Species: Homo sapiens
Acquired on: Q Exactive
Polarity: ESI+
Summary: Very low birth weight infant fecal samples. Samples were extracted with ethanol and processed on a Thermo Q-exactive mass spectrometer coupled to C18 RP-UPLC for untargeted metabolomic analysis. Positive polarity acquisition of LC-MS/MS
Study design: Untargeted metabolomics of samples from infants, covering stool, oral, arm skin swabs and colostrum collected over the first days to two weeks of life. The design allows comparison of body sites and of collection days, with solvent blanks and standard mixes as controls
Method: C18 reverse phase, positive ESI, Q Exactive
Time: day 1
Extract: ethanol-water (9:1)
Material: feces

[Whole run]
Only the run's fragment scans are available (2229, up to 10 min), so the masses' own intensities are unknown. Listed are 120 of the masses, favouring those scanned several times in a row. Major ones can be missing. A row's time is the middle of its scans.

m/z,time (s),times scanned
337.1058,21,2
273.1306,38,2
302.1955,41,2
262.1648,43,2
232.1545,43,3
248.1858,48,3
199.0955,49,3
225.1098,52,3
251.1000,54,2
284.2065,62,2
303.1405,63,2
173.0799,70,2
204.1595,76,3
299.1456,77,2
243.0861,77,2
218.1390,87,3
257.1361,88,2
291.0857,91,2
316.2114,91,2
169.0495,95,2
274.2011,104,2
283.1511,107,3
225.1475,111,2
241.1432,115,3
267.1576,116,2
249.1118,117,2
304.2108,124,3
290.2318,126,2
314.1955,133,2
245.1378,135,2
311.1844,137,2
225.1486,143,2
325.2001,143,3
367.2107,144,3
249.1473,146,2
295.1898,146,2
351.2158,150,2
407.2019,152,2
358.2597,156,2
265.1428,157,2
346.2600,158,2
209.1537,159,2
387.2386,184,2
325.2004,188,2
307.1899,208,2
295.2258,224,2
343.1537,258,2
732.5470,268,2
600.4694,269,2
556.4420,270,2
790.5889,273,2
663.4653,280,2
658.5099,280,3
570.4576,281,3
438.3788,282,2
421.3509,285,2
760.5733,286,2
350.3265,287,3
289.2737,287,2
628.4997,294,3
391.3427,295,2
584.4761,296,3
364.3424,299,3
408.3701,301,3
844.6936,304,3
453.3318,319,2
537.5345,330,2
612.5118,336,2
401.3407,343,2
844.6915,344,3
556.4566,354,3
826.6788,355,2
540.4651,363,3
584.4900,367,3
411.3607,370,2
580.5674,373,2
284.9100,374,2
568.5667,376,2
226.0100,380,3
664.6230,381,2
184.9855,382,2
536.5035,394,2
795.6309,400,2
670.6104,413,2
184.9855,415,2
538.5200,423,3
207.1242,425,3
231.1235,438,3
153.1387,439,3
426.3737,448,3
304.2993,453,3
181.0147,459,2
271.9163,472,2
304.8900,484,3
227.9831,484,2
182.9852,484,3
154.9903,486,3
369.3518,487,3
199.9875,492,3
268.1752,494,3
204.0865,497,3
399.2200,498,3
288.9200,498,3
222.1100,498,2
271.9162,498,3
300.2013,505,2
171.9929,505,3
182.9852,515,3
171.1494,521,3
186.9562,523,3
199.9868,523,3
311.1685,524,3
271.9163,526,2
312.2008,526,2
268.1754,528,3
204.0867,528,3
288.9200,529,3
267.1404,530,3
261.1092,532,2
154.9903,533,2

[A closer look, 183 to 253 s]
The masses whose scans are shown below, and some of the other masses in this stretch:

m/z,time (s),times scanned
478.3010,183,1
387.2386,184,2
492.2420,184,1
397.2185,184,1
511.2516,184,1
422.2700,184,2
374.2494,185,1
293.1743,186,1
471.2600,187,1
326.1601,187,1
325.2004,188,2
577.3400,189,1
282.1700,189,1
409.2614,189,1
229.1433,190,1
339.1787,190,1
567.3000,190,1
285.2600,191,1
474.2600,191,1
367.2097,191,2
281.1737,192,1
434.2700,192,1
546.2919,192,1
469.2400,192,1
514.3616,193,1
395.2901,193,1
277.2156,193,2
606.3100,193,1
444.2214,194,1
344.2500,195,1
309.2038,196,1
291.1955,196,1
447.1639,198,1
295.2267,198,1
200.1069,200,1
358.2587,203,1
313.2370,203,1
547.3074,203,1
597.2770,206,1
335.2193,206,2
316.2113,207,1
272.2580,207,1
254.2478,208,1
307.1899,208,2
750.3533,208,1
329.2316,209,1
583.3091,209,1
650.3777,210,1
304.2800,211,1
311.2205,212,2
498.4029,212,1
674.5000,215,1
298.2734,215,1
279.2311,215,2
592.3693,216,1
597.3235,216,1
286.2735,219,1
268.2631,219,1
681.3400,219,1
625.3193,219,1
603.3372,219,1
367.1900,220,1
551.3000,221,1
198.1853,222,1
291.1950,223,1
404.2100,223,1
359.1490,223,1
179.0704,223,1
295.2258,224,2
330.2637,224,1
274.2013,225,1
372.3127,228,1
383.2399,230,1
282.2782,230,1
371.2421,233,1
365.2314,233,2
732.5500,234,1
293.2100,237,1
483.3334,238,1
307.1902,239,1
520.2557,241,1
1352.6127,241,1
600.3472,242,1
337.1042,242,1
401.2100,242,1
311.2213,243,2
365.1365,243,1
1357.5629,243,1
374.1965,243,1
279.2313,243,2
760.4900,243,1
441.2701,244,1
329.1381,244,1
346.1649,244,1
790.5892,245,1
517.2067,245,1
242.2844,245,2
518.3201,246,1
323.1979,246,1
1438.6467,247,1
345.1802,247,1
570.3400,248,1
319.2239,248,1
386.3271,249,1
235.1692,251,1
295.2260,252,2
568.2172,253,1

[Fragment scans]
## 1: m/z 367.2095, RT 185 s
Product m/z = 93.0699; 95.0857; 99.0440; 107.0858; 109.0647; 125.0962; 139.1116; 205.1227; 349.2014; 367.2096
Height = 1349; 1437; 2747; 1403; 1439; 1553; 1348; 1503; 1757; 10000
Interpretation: Ion C20H31O6+, likely [M+H]+ of C20H30O6; structure open. A better scan would help confirm this. (p = 0.74).
Assigned peaks:
  m/z 93.0699 C7H9+
  m/z 95.0857 C7H11+
  m/z 99.0440 C5H7O2+
  m/z 107.0858 C8H11+
  m/z 109.0647 C7H9O+
  m/z 125.0962 C8H13O+
  m/z 139.1116 C9H15O+
  m/z 205.1227 C13H17O2+
  m/z 349.2014 C20H29O5+ loss of H2O
  m/z 367.2096 C20H31O6+ (precursor)

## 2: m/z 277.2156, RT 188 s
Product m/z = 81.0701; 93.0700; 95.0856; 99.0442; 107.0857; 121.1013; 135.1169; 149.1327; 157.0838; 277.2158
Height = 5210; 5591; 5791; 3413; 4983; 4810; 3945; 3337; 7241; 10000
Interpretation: The ion is C18H29O2+. (p = 1.00). Likely class: Fatty Acyls.
Assigned peaks:
  m/z 81.0701 C6H9+
  m/z 93.0700 C7H9+
  m/z 95.0856 C7H11+
  m/z 99.0442 C5H7O2+
  m/z 107.0857 C8H11+
  m/z 121.1013 C9H13+
  m/z 135.1169 C10H15+
  m/z 149.1327 C11H17+
  m/z 277.2158 C18H29O2+ (precursor)

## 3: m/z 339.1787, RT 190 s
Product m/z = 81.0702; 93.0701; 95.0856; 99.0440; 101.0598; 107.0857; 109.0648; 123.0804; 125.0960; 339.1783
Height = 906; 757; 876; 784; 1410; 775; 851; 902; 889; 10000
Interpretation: Ion C16H28NaO6+, likely [M+Na]+ of C16H28O6; structure open. Another ion of the same compound would help confirm this. (p = 0.87).
Assigned peaks:
  m/z 81.0702 C6H9+
  m/z 93.0701 C7H9+
  m/z 95.0856 C7H11+
  m/z 99.0440 C5H7O2+
  m/z 101.0598 C5H9O2+
  m/z 107.0857 C8H11+
  m/z 109.0648 C7H9O+
  m/z 123.0804 C8H11O+
  m/z 125.0960 C8H13O+
  m/z 339.1783 C16H28NaO6+ (precursor)

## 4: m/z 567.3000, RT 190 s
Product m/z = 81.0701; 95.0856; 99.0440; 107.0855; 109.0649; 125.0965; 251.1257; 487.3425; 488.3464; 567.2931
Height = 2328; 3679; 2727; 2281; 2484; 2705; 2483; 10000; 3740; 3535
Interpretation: Mass differences fit SO3 to 487.3425. Low-mass fragments fit 107.0855 C8H11+, 95.0856 C7H11+, 81.0701 C6H9+. Candidate ion formulas, none certain: C30H49O6P2+ 0.19. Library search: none.

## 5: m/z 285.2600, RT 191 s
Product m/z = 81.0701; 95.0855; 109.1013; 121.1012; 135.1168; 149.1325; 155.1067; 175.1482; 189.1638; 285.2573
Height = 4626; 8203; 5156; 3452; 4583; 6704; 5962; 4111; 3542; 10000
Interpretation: Low-mass fragments fit 81.0701 C6H9+. No confident formula. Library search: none.

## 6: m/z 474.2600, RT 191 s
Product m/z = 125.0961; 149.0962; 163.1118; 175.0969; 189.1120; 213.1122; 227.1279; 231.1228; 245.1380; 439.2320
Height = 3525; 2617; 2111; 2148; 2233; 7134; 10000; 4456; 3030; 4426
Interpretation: Candidate ion formulas, none certain: C23H41NO7P+ 0.41. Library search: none.

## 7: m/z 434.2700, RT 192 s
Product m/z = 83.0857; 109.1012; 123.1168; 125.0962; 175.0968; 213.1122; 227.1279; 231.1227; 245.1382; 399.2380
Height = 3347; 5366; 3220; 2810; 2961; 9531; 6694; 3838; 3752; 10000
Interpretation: Low-mass fragments fit 123.1168 C9H15+, 109.1012 C8H13+, 83.0857 C6H11+. No confident formula. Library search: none.

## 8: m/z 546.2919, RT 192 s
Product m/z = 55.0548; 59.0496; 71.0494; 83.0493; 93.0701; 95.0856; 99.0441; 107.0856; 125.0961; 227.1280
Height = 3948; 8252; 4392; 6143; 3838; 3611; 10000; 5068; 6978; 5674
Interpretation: Low-mass fragments fit 107.0856 C8H11+, 95.0856 C7H11+, 93.0701 C7H9+, 59.0496 C3H7O+, 55.0548 C4H7+. Candidate ion formulas, none certain: C26H44NO11+ 0.30. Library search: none.

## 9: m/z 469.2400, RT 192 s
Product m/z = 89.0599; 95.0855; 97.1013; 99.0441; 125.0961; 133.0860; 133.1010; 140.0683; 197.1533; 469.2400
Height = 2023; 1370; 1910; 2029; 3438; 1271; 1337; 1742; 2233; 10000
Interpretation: Ion C22H38NaO9+, likely [M+Na]+ of C22H38O9; structure open. A better scan would help confirm this. (p = 0.84).
Assigned peaks:
  m/z 89.0599 C4H9O2+
  m/z 95.0855 C7H11+
  m/z 97.1013 C7H13+
  m/z 99.0441 C5H7O2+
  m/z 125.0961 C8H13O+
  m/z 133.0860 C6H13O3+
  m/z 133.1010 C10H13+
  m/z 197.1533 C12H21O2+
  m/z 469.2400 C22H38NaO9+ (precursor)

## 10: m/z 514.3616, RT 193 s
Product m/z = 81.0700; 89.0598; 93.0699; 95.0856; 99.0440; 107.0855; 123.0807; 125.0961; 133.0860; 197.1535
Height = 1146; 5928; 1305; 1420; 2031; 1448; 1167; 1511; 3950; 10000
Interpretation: Ion C24H52NO10+, likely [M+NH4]+ of C24H48O10; structure open. (p = 0.87).
Assigned peaks:
  m/z 81.0700 C6H9+
  m/z 89.0598 C4H9O2+
  m/z 93.0699 C7H9+
  m/z 95.0856 C7H11+
  m/z 99.0440 C5H7O2+
  m/z 107.0855 C8H11+
  m/z 123.0807 C8H11O+
  m/z 125.0961 C8H13O+
  m/z 133.0860 C6H13O3+
  m/z 197.1535 C12H21O2+

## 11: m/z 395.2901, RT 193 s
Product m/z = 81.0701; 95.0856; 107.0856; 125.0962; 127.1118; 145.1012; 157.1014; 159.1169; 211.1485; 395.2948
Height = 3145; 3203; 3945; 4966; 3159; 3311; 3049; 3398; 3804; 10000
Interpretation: Low-mass fragments fit 159.1169 C12H15+, 157.1014 C12H13+, 145.1012 C11H13+, 107.0856 C8H11+, 95.0856 C7H11+, 81.0701 C6H9+. No confident formula. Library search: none.

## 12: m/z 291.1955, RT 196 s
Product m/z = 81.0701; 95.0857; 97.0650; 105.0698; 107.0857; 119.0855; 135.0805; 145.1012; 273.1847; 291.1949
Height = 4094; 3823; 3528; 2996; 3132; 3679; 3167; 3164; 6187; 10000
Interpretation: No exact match. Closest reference: FA 18:3;O2 ([M+H-H2O]+ 293.2111), shifted by -2.0157 (-H2). Ion formula C18H27O3+. Treat the relationship as a lead only.
Assigned peaks:
  m/z 81.0701 C6H9+
  m/z 95.0857 C7H11+
  m/z 97.0650 C6H9O+
  m/z 105.0698 C8H9+
  m/z 107.0857 C8H11+
  m/z 119.0855 C9H11+
  m/z 135.0805 C9H11O+
  m/z 145.1012 C11H13+
  m/z 273.1847 C18H25O2+ loss of H2O
  m/z 291.1949 C18H27O3+ (precursor)

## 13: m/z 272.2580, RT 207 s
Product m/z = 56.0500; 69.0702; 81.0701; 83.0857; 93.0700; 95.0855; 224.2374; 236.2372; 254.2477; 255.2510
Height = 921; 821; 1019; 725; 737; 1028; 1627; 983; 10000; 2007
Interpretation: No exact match. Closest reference: SPB 17:1;O2 ([M+H]+ 286.2741), shifted by -14.0157 (-CH2). Ion C16H34NO2+, neutral C16H33NO2. Probably one CH2 fewer (demethylated form or lower homolog); the site is not known. Treat the relationship as a lead only.
Assigned peaks:
  m/z 56.0500 C3H6N+
  m/z 69.0702 C5H9+
  m/z 81.0701 C6H9+
  m/z 83.0857 C6H11+
  m/z 93.0700 C7H9+
  m/z 95.0855 C7H11+
  m/z 224.2374 C15H30N+ loss of CH4O2
  m/z 236.2372 C16H30N+ loss of 2 H2O
  m/z 254.2477 C16H32NO+ loss of H2O

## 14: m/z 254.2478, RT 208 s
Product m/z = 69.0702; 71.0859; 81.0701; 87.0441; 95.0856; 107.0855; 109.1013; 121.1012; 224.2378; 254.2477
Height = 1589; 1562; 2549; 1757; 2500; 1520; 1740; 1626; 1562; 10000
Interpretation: Comes out with scan 13, and the two masses fit one molecule, C16H33NO2, as [M+H]+ there and [M+H-H2O]+ here. So this ion is probably C16H32NO+.
Assigned peaks:
  m/z 69.0702 C5H9+
  m/z 71.0859 C5H11+
  m/z 81.0701 C6H9+
  m/z 95.0856 C7H11+
  m/z 107.0855 C8H11+
  m/z 109.1013 C8H13+
  m/z 121.1012 C9H13+
  m/z 224.2378 C15H30N+ loss of CH2O
  m/z 254.2477 C16H32NO+ (precursor)

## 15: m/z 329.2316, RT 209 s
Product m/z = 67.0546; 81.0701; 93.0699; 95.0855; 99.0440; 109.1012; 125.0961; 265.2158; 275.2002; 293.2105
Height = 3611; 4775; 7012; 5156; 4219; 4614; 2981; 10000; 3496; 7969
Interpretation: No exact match. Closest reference: Nephromopsic acid, CCCCCCCCCCCCCC1OC(=O)C(C)C1C(=O)O ([M+H]+ 327.2530), shifted by +1.9793 (+O -CH2). So [M+H]+ of C18H32O5. The formula is firmer than the structure.
Assigned peaks:
  m/z 67.0546 C5H7+
  m/z 81.0701 C6H9+
  m/z 93.0699 C7H9+
  m/z 95.0855 C7H11+
  m/z 99.0440 C5H7O2+
  m/z 109.1012 C8H13+
  m/z 125.0961 C8H13O+
  m/z 265.2158 C17H29O2+ loss of CH2O2 + H2O
  m/z 275.2002 C18H27O2+ loss of 3 H2O
  m/z 293.2105 C18H29O3+ loss of 2 H2O

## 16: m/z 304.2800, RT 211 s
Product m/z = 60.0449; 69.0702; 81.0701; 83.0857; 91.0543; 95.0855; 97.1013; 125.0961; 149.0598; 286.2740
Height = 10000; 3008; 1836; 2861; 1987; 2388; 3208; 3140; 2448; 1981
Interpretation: Low-mass fragments fit 97.1013 C7H13+, 95.0855 C7H11+, 91.0543 C7H7+, 83.0857 C6H11+, 81.0701 C6H9+, 69.0702 C5H9+, 60.0449 C2H6NO+. Possible markers: 91.0543 (benzyl or tropylium). No confident formula. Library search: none.

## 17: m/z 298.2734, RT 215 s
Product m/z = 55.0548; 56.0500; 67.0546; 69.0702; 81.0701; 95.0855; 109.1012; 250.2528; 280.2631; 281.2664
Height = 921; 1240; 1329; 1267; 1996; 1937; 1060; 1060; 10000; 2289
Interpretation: Level 3: related to SPB 17:1;O2, with +C (+12.0000 Da). So [M+H]+ of C18H35NO2. Treat the relationship as a lead only.
Assigned peaks:
  m/z 55.0548 C4H7+
  m/z 56.0500 C3H6N+
  m/z 67.0546 C5H7+
  m/z 69.0702 C5H9+
  m/z 81.0701 C6H9+
  m/z 95.0855 C7H11+
  m/z 109.1012 C8H13+
  m/z 250.2528 C17H32N+ loss of CH4O2
  m/z 280.2631 C18H34NO+ loss of H2O

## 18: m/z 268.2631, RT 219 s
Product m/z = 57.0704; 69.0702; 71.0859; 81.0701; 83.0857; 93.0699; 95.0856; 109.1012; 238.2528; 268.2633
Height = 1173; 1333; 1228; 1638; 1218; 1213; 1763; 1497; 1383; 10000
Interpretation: Tentative composition C17H34NO+. (p = 0.77).
Assigned peaks:
  m/z 57.0704 C4H9+
  m/z 69.0702 C5H9+
  m/z 71.0859 C5H11+
  m/z 81.0701 C6H9+
  m/z 83.0857 C6H11+
  m/z 93.0699 C7H9+
  m/z 95.0856 C7H11+
  m/z 109.1012 C8H13+
  m/z 238.2528 C16H32N+ loss of CH2O
  m/z 268.2633 C17H34NO+ (precursor)

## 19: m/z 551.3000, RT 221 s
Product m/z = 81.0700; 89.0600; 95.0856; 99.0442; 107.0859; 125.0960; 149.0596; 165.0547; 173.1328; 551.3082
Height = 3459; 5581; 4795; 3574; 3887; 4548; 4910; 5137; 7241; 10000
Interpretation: Low-mass fragments fit 173.1328 C13H17+, 107.0859 C8H11+, 95.0856 C7H11+, 89.0600 C4H9O2+, 81.0700 C6H9+. Possible markers: 89.0600 (polyethylene glycol unit). Candidate ion formulas, none certain: C33H43O7+ 0.29. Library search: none.

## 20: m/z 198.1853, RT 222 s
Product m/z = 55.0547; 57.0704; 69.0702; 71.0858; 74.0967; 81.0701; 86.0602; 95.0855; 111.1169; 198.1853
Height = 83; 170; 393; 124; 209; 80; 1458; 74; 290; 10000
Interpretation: Ion C12H24NO+, likely [M+H]+ of C12H23NO; structure open. (p = 0.87).
Assigned peaks:
  m/z 55.0547 C4H7+
  m/z 57.0704 C4H9+
  m/z 69.0702 C5H9+
  m/z 71.0858 C5H11+
  m/z 74.0967 C4H12N+
  m/z 81.0701 C6H9+
  m/z 86.0602 C4H8NO+
  m/z 95.0855 C7H11+
  m/z 111.1169 C8H15+ loss of C4H9NO
  m/z 198.1853 C12H24NO+ (precursor)

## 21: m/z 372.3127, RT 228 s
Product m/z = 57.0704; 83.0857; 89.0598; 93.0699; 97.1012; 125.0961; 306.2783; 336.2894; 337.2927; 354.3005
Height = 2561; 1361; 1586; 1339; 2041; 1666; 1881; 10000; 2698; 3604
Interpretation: Tentative composition C21H42NO4+. (p = 0.69).
Assigned peaks:
  m/z 57.0704 C4H9+
  m/z 83.0857 C6H11+
  m/z 93.0699 C7H9+
  m/z 97.1012 C7H13+
  m/z 125.0961 C8H13O+
  m/z 306.2783 C20H36NO+
  m/z 336.2894 C21H38NO2+ loss of 2 H2O
  m/z 354.3005 C21H40NO3+ loss of H2O

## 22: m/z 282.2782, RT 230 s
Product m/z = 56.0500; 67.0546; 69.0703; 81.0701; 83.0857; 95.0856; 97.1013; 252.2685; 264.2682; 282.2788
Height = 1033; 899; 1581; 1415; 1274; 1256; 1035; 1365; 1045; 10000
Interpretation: The ion is C18H36NO+. (p = 1.00).
Assigned peaks:
  m/z 56.0500 C3H6N+
  m/z 67.0546 C5H7+
  m/z 69.0703 C5H9+
  m/z 81.0701 C6H9+
  m/z 83.0857 C6H11+
  m/z 95.0856 C7H11+
  m/z 97.1013 C7H13+
  m/z 252.2685 C17H34N+ loss of CH2O
  m/z 264.2682 C18H34N+ loss of H2O
  m/z 282.2788 C18H36NO+ (precursor)

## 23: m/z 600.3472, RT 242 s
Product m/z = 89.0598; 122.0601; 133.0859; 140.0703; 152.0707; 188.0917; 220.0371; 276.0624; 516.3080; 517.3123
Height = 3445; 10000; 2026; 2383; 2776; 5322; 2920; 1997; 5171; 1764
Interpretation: Low-mass fragments fit 89.0598 C4H9O2+. Possible markers: 89.0598 (polyethylene glycol unit). No confident formula. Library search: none.

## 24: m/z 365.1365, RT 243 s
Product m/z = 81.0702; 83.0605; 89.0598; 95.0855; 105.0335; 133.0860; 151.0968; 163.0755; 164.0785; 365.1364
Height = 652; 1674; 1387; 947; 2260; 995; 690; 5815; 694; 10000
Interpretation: Likely Di(propylene glycol) dibenzoate, CC(COCC(C)OC(=O)c1ccccc1)OC(=O)c1ccccc1 or a close isomer (C20H22O5, [M+Na]+). Another ion of the same compound would help confirm this. (p = 0.71).
Assigned peaks:
  m/z 81.0702 C6H9+
  m/z 95.0855 C7H11+
  m/z 105.0335 C7H5O+
  m/z 151.0968 C6H15O4+
  m/z 163.0755 C10H11O2+
  m/z 365.1364 C20H22NaO5+ (precursor)

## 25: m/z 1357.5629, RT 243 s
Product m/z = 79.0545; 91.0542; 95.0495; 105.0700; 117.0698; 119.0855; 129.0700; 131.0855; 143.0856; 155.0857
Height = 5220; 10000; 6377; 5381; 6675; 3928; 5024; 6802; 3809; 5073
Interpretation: Low-mass fragments fit 155.0857 C12H11+, 143.0856 C11H11+, 131.0855 C10H11+, 129.0700 C10H9+, 119.0855 C9H11+, 117.0698 C9H9+, 105.0700 C8H9+, 91.0542 C7H7+, 79.0545 C6H7+. Possible markers: 91.0542 (benzyl or tropylium). No confident formula. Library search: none.

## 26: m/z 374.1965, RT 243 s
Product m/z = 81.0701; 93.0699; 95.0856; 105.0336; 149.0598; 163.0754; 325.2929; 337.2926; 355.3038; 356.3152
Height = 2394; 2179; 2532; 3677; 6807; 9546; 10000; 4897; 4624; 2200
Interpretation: Tentative composition C21H28NO5+. (p = 0.63).
Assigned peaks:
  m/z 81.0701 C6H9+
  m/z 93.0699 C7H9+
  m/z 95.0856 C7H11+
  m/z 105.0336 C7H5O+
  m/z 149.0598 C9H9O2+
  m/z 163.0754 C10H11O2+

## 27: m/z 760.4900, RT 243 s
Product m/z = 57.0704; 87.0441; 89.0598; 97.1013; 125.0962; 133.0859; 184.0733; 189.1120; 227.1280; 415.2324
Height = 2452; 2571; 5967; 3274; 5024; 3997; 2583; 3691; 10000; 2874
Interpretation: Low-mass fragments fit 97.1013 C7H13+, 89.0598 C4H9O2+, 87.0441 C4H7O2+, 57.0704 C4H9+. Possible markers: 89.0598 (polyethylene glycol unit). No confident formula. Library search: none.

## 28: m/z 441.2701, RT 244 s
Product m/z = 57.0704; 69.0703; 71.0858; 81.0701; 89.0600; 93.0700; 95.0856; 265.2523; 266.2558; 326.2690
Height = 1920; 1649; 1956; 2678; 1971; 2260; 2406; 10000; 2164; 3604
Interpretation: Low-mass fragments fit 95.0856 C7H11+, 93.0700 C7H9+, 89.0600 C4H9O2+, 81.0701 C6H9+, 71.0858 C5H11+, 69.0703 C5H9+, 57.0704 C4H9+. Possible markers: 89.0600 (polyethylene glycol unit). Candidate ion formulas, none certain: C21H37N4O6+ 0.10. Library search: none.

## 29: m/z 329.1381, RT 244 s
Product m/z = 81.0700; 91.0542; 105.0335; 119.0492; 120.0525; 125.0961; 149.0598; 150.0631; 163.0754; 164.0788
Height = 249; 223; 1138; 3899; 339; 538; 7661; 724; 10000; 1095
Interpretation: Tentatively 2-(2-benzoyloxyethoxy)ethyl 4-methylbenzoate, Cc1ccc(C(=O)OCCOCCOC(=O)c2ccccc2)cc1 (C19H20O5, [M+H]+). (p = 0.61).
Ranked candidates for C19H20O5 [M+H]+:
  2-(2-benzoyloxyethoxy)ethyl 4-methylbenzoate, Cc1ccc(C(=O)OCCOCCOC(=O)c2ccccc2)cc1: 0.61
  something else: 0.39
Assigned peaks:
  m/z 105.0335 C7H5O+
  m/z 119.0492 C8H7O+
  m/z 125.0961 C8H13O+
  m/z 149.0598 C9H9O2+
  m/z 163.0754 C10H11O2+

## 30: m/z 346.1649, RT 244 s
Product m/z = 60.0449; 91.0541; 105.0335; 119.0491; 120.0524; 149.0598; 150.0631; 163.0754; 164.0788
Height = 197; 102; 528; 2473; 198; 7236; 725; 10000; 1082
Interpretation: Comes out with scan 29, and the two masses fit one molecule, C19H20O5, as [M+H]+ there and [M+NH4]+ here. Tentatively 2-(2-benzoyloxyethoxy)ethyl 4-methylbenzoate, Cc1ccc(C(=O)OCCOCCOC(=O)c2ccccc2)cc1 or a related isomer (C19H20O5, [M+NH4]+). (p = 0.51). Likely class: Benzene and substituted derivatives.
Ranked candidates for C19H20O5 [M+NH4]+:
  2-(2-benzoyloxyethoxy)ethyl 4-methylbenzoate, Cc1ccc(C(=O)OCCOCCOC(=O)c2ccccc2)cc1: 0.39
  Cc1cccc(C(=O)OCCOCCOC(=O)c2ccccc2)c1 (in silico): 0.04
  something else: 0.57
Assigned peaks:
  m/z 105.0335 C7H5O+
  m/z 119.0491 C8H7O+
  m/z 149.0598 C9H9O2+
  m/z 163.0754 C10H11O2+

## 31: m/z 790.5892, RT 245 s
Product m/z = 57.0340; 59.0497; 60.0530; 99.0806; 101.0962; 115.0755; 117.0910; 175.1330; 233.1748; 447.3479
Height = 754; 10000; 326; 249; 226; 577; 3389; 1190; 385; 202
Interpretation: Likely CC(O)COC(C)COC(C)COC(C)COC(C)COC(C)COC(C)COC(C)COC(C)COC(C)COC(C)COC(C)COC(C)CO (C39H80O14, [M+NH4]+). (p = 0.77).
Ranked candidates for C39H80O14 [M+NH4]+:
  CC(O)COC(C)COC(C)COC(C)COC(C)COC(C)COC(C)COC(C)COC(C)COC(C)COC(C)COC(C)COC(C)CO: 0.77
  something else: 0.23
Assigned peaks:
  m/z 57.0340 C3H5O+
  m/z 59.0497 C3H7O+
  m/z 115.0755 C6H11O2+
  m/z 117.0910 C6H13O2+
  m/z 175.1330 C9H19O3+

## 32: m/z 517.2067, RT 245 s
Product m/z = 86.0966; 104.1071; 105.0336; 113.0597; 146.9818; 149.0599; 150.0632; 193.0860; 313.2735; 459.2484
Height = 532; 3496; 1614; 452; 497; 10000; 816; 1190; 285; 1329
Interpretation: Tentative composition C27H33O10+. (p = 0.64).
Ranked candidates for C27H32O10 [M+H]+:
  O=C(CCCC(=O)OCCOCCOC(=O)c1ccccc1)OCCOCCOC(=O)c1ccccc1 (in silico): 0.11
  something else: 0.89
Assigned peaks:
  m/z 105.0336 C7H5O+
  m/z 113.0597 C6H9O2+
  m/z 149.0599 C9H9O2+
  m/z 193.0860 C11H13O3+

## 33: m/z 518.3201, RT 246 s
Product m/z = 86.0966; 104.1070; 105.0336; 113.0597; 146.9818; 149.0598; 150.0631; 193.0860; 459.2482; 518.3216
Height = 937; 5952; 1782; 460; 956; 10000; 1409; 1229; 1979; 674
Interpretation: Probably LPC 16:0, C24H50NO7P, as [M+Na]+. (p = 0.71).
Assigned peaks:
  m/z 86.0966 C5H12N+
  m/z 104.1070 C5H14NO+
  m/z 105.0336 C7H5O+
  m/z 113.0597 C6H9O2+
  m/z 146.9818 C2H5NaO4P+
  m/z 149.0598 C9H9O2+
  m/z 193.0860 C11H13O3+
  m/z 459.2482 C21H41NaO7P+ loss of C3H9N
  m/z 518.3216 C24H50NNaO7P+ (precursor)

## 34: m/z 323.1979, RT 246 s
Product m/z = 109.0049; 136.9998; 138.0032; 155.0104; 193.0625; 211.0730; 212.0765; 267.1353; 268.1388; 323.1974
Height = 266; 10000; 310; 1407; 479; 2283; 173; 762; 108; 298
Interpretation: Likely butyl 3-dibutoxyphosphorylpropanoate, CCCCOC(=O)CCP(=O)(OCCCC)OCCCC (C15H31O5P, [M+H]+). (p = 0.73). Likely class: Organic phosphonic acids and derivatives.
Ranked candidates for C15H31O5P [M+H]+:
  butyl 3-dibutoxyphosphorylpropanoate, CCCCOC(=O)CCP(=O)(OCCCC)OCCCC: 0.73
  something else: 0.27
Assigned peaks:
  m/z 136.9998 C3H6O4P+
  m/z 155.0104 C3H8O5P+
  m/z 193.0625 C7H14O4P+
  m/z 211.0730 C7H16O5P+
  m/z 267.1353 C11H24O5P+ loss of C4H8
  m/z 323.1974 C15H32O5P+ (precursor)

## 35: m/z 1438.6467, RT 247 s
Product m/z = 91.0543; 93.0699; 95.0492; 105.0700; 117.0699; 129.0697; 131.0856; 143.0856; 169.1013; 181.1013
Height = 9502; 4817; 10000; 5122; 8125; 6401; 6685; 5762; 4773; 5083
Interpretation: Low-mass fragments fit 169.1013 C13H13+, 143.0856 C11H11+, 131.0856 C10H11+, 129.0697 C10H9+, 117.0699 C9H9+, 105.0700 C8H9+, 93.0699 C7H9+, 91.0543 C7H7+. Possible markers: 91.0543 (benzyl or tropylium). No confident formula. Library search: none.

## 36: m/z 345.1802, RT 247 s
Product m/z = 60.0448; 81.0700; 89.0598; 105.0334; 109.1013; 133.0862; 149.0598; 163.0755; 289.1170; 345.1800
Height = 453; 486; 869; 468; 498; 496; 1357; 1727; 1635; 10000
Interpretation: Appears at about the same time as scan 34, and together they fit one molecule, C15H31O5P, as [M+H]+ there and [M+Na]+ here. From this scan alone: Tentative composition C19H25N2O4+. This spectrum alone may not be enough to confirm it. (p = 0.57).
Assigned peaks:
  m/z 60.0448 C2H6NO+
  m/z 81.0700 C6H9+
  m/z 105.0334 C7H5O+
  m/z 109.1013 C8H13+
  m/z 149.0598 C9H9O2+
  m/z 163.0755 C10H11O2+
  m/z 289.1170 C15H17N2O4+ loss of C4H8
  m/z 345.1800 C19H25N2O4+ (precursor)

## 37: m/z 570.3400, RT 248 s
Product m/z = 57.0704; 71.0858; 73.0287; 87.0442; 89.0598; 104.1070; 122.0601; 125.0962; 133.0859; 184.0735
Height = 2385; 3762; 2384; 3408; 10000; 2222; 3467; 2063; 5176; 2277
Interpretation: Low-mass fragments fit 104.1070 C5H14NO+, 89.0598 C4H9O2+, 87.0442 C4H7O2+, 73.0287 C3H5O2+, 71.0858 C5H11+, 57.0704 C4H9+. Possible markers: 104.1070 (choline), 89.0598 (polyethylene glycol unit). Candidate ion formulas, none certain: C26H53NO10P+ 0.19. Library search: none.

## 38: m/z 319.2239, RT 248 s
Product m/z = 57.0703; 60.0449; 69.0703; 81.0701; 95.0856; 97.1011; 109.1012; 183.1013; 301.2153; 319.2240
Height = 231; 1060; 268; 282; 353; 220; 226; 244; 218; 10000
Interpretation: Ion C18H32NaO3+, likely [M+Na]+ of C18H32O3; structure open. A better scan would help confirm this. (p = 0.85).
Assigned peaks:
  m/z 57.0703 C4H9+
  m/z 69.0703 C5H9+
  m/z 81.0701 C6H9+
  m/z 95.0856 C7H11+
  m/z 97.1011 C7H13+
  m/z 109.1012 C8H13+
  m/z 183.1013 C10H15O3+
  m/z 301.2153 C18H30NaO2+ loss of H2O
  m/z 319.2240 C18H32NaO3+ (precursor)

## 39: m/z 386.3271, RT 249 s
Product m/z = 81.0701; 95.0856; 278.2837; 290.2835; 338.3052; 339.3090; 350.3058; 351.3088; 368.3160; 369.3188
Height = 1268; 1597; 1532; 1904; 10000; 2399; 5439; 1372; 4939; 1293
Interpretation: Tentative composition C22H44NO4+. (p = 0.76).
Assigned peaks:
  m/z 81.0701 C6H9+
  m/z 95.0856 C7H11+
  m/z 278.2837 C19H36N+
  m/z 290.2835 C20H36N+
  m/z 338.3052 C21H40NO2+ loss of CH4O2
  m/z 350.3058 C22H40NO2+ loss of 2 H2O
  m/z 368.3160 C22H42NO3+ loss of H2O

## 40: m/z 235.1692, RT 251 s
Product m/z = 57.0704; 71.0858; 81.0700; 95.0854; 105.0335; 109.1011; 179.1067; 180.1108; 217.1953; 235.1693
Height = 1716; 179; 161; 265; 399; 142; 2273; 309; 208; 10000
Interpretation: Likely 3,5-Ditert-butyl-4-hydroxybenzaldehyde, CC(C)(C)c1cc(C=O)cc(C(C)(C)C)c1O (C15H22O2, [M+H]+). (p = 0.84).
Ranked candidates for C15H22O2 [M+H]+:
  3,5-Ditert-butyl-4-hydroxybenzaldehyde, CC(C)(C)c1cc(C=O)cc(C(C)(C)C)c1O: 0.84
  3,5-Di-tert-butylsalicylaldehyde, CC(C)(C)c1cc(C=O)c(O)c(C(C)(C)C)c1: 0.06
  something else: 0.10
Assigned peaks:
  m/z 57.0704 C4H9+ (piece *C(C)(C)C)
  m/z 71.0858 C5H11+
  m/z 81.0700 C6H9+
  m/z 95.0854 C7H11+
  m/z 105.0335 C7H5O+ benzoyl
  m/z 109.1011 C8H13+
  m/z 179.1067 C11H15O2+ (piece *c1cc(C=O)cc(C(C)(C)C)c1O)
  m/z 235.1693 C15H23O2+ (precursor)

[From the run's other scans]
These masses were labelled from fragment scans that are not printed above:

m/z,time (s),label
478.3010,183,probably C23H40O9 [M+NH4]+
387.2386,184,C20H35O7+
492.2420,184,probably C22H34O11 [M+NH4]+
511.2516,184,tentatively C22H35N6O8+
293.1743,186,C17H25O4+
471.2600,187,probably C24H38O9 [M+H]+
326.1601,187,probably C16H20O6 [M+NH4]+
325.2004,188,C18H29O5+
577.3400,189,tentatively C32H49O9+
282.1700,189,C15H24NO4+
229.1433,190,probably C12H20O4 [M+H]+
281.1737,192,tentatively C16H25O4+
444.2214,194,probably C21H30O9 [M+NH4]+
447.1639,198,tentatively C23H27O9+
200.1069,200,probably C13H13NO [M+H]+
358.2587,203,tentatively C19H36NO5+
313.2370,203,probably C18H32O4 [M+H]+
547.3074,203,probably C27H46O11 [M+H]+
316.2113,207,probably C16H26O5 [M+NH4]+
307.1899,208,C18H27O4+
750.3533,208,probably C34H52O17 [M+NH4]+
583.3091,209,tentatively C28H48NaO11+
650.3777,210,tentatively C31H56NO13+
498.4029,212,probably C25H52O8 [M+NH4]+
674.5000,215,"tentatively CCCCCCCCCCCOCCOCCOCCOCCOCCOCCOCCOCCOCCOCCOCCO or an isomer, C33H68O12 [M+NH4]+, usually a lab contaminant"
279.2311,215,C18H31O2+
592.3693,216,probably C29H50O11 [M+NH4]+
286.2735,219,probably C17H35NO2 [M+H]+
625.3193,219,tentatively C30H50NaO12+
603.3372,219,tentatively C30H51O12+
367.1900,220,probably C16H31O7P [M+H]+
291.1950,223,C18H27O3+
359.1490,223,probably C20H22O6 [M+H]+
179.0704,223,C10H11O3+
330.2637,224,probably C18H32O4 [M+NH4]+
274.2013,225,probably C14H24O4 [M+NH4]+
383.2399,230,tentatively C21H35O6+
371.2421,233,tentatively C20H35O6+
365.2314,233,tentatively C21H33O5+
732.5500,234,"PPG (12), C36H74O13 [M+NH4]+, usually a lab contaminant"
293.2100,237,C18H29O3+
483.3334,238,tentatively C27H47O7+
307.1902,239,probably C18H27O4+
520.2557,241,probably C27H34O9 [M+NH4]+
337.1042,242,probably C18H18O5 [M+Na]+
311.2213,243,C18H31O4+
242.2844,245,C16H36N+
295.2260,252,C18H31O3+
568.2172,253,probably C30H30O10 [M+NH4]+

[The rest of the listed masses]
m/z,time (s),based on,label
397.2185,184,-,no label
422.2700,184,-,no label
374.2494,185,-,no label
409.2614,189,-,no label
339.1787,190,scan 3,probably C16H28O6 [M+Na]+
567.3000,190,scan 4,no label
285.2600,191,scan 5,no label
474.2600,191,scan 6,no label
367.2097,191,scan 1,probably C20H30O6 [M+H]+
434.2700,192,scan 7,no label
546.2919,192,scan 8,no label
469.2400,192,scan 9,probably C22H38O9 [M+Na]+
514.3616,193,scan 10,probably C24H48O10 [M+NH4]+
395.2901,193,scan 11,no label
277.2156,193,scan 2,C18H29O2+
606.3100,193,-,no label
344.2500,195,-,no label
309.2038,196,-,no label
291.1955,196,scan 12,C18H27O3+
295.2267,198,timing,probably [M+H-H2O]+ of the molecule that gives 313.2370 (C18H32O4)
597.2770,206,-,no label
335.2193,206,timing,probably [M+Na]+ of the molecule that gives 313.2370 (C18H32O4)
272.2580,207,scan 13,probably C16H33NO2 [M+H]+
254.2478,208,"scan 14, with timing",probably [M+H-H2O]+ of the molecule that gives 272.2580 (C16H33NO2)
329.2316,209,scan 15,probably C18H32O5 [M+H]+
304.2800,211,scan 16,no label
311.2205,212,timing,probably [M+H-H2O]+ of the molecule that gives 329.2316 (C18H32O5)
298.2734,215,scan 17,probably C18H35NO2 [M+H]+
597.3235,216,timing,probably [M+Na]+ of the molecule that gives 592.3693 (C29H50O11)
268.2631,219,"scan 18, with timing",probably [M+H-H2O]+ of the molecule that gives 286.2735 (C17H35NO2)
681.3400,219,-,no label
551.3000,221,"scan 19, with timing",probably [2M+K]+ of the molecule that gives 274.2013 (C14H24O4)
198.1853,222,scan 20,probably C12H23NO [M+H]+
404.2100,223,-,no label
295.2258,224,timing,probably [M+H-H2O]+ of the molecule that gives 330.2637 (C18H32O4)
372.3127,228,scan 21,tentatively C21H42NO4+
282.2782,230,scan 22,C18H36NO+
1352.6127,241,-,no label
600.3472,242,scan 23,no label
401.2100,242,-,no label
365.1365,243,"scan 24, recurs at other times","likely Di(propylene glycol) dibenzoate or an isomer, C20H22O5 [M+Na]+, usually a lab contaminant (perhaps background, or a peak's tail)"
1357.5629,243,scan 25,no label
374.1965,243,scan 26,tentatively C21H28NO5+
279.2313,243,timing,probably [M+H-H2O]+ of the molecule that gives 319.2239 (C18H32O3)
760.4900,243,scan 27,no label
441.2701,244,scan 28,no label
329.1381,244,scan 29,"tentatively 2-(2-benzoyloxyethoxy)ethyl 4-methylbenzoate, C19H20O5 [M+H]+, usually a lab contaminant"
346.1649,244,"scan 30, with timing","probably [M+NH4]+ of the molecule that gives 329.1381 (tentatively 2-(2-benzoyloxyethoxy)ethyl 4-methylbenzoate), usually a lab contaminant"
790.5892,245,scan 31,"likely CC(O)COC(C)COC(C)COC(C)COC(C)COC(C)COC(C)COC(C)COC(C)COC(C)COC(C)COC(C)COC(C)CO, C39H80O14 [M+NH4]+, usually a lab contaminant"
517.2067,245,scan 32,tentatively C27H33O10+
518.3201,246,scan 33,"likely LPC 16:0, C24H50NO7P [M+Na]+"
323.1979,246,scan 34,"likely butyl 3-dibutoxyphosphorylpropanoate, C15H31O5P [M+H]+, usually a lab contaminant"
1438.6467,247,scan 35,no label
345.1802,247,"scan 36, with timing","tentatively C19H25N2O4+, though it may just be [M+Na]+ of the molecule that gives 323.1979 (likely butyl 3-dibutoxyphosphorylpropanoate), usually a lab contaminant"
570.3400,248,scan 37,no label
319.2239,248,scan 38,probably C18H32O3 [M+Na]+
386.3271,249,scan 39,tentatively C22H44NO4+
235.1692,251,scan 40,"likely 3,5-Ditert-butyl-4-hydroxybenzaldehyde, C15H22O2 [M+H]+, usually a lab contaminant"

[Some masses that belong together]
- At 203 s, 3 masses probably come from one molecule, C18H32O4: 313.2370 [M+H]+, 335.2193 [M+Na]+ and 295.2267 [M+H-H2O]+.
- At 207 s, 2 masses probably come from one molecule, C16H33NO2: 272.2580 [M+H]+ and 254.2478 [M+H-H2O]+.
- At 209 s, 2 masses probably come from one molecule, C18H32O5: 329.2316 [M+H]+ and 311.2205 [M+H-H2O]+.
- At 216 s, 2 masses probably come from one molecule, C29H50O11: 592.3693 [M+NH4]+ and 597.3235 [M+Na]+.
- At 219 s, 2 masses probably come from one molecule, C17H35NO2: 286.2735 [M+H]+ and 268.2631 [M+H-H2O]+.
- At 224 s, 2 masses probably come from one molecule, C18H32O4: 330.2637 [M+NH4]+ and 295.2258 [M+H-H2O]+.
- At 225 s, 2 masses probably come from one molecule, C14H24O4: 274.2013 [M+NH4]+ and 551.3000 [2M+K]+.
- At 244 s, 2 masses probably come from one molecule, tentatively 2-(2-benzoyloxyethoxy)ethyl 4-methylbenzoate (C19H20O5), usually a lab contaminant: 329.1381 [M+H]+ and 346.1649 [M+NH4]+.
- At 248 s, 2 masses probably come from one molecule, C18H32O3: 319.2239 [M+Na]+ and 279.2313 [M+H-H2O]+.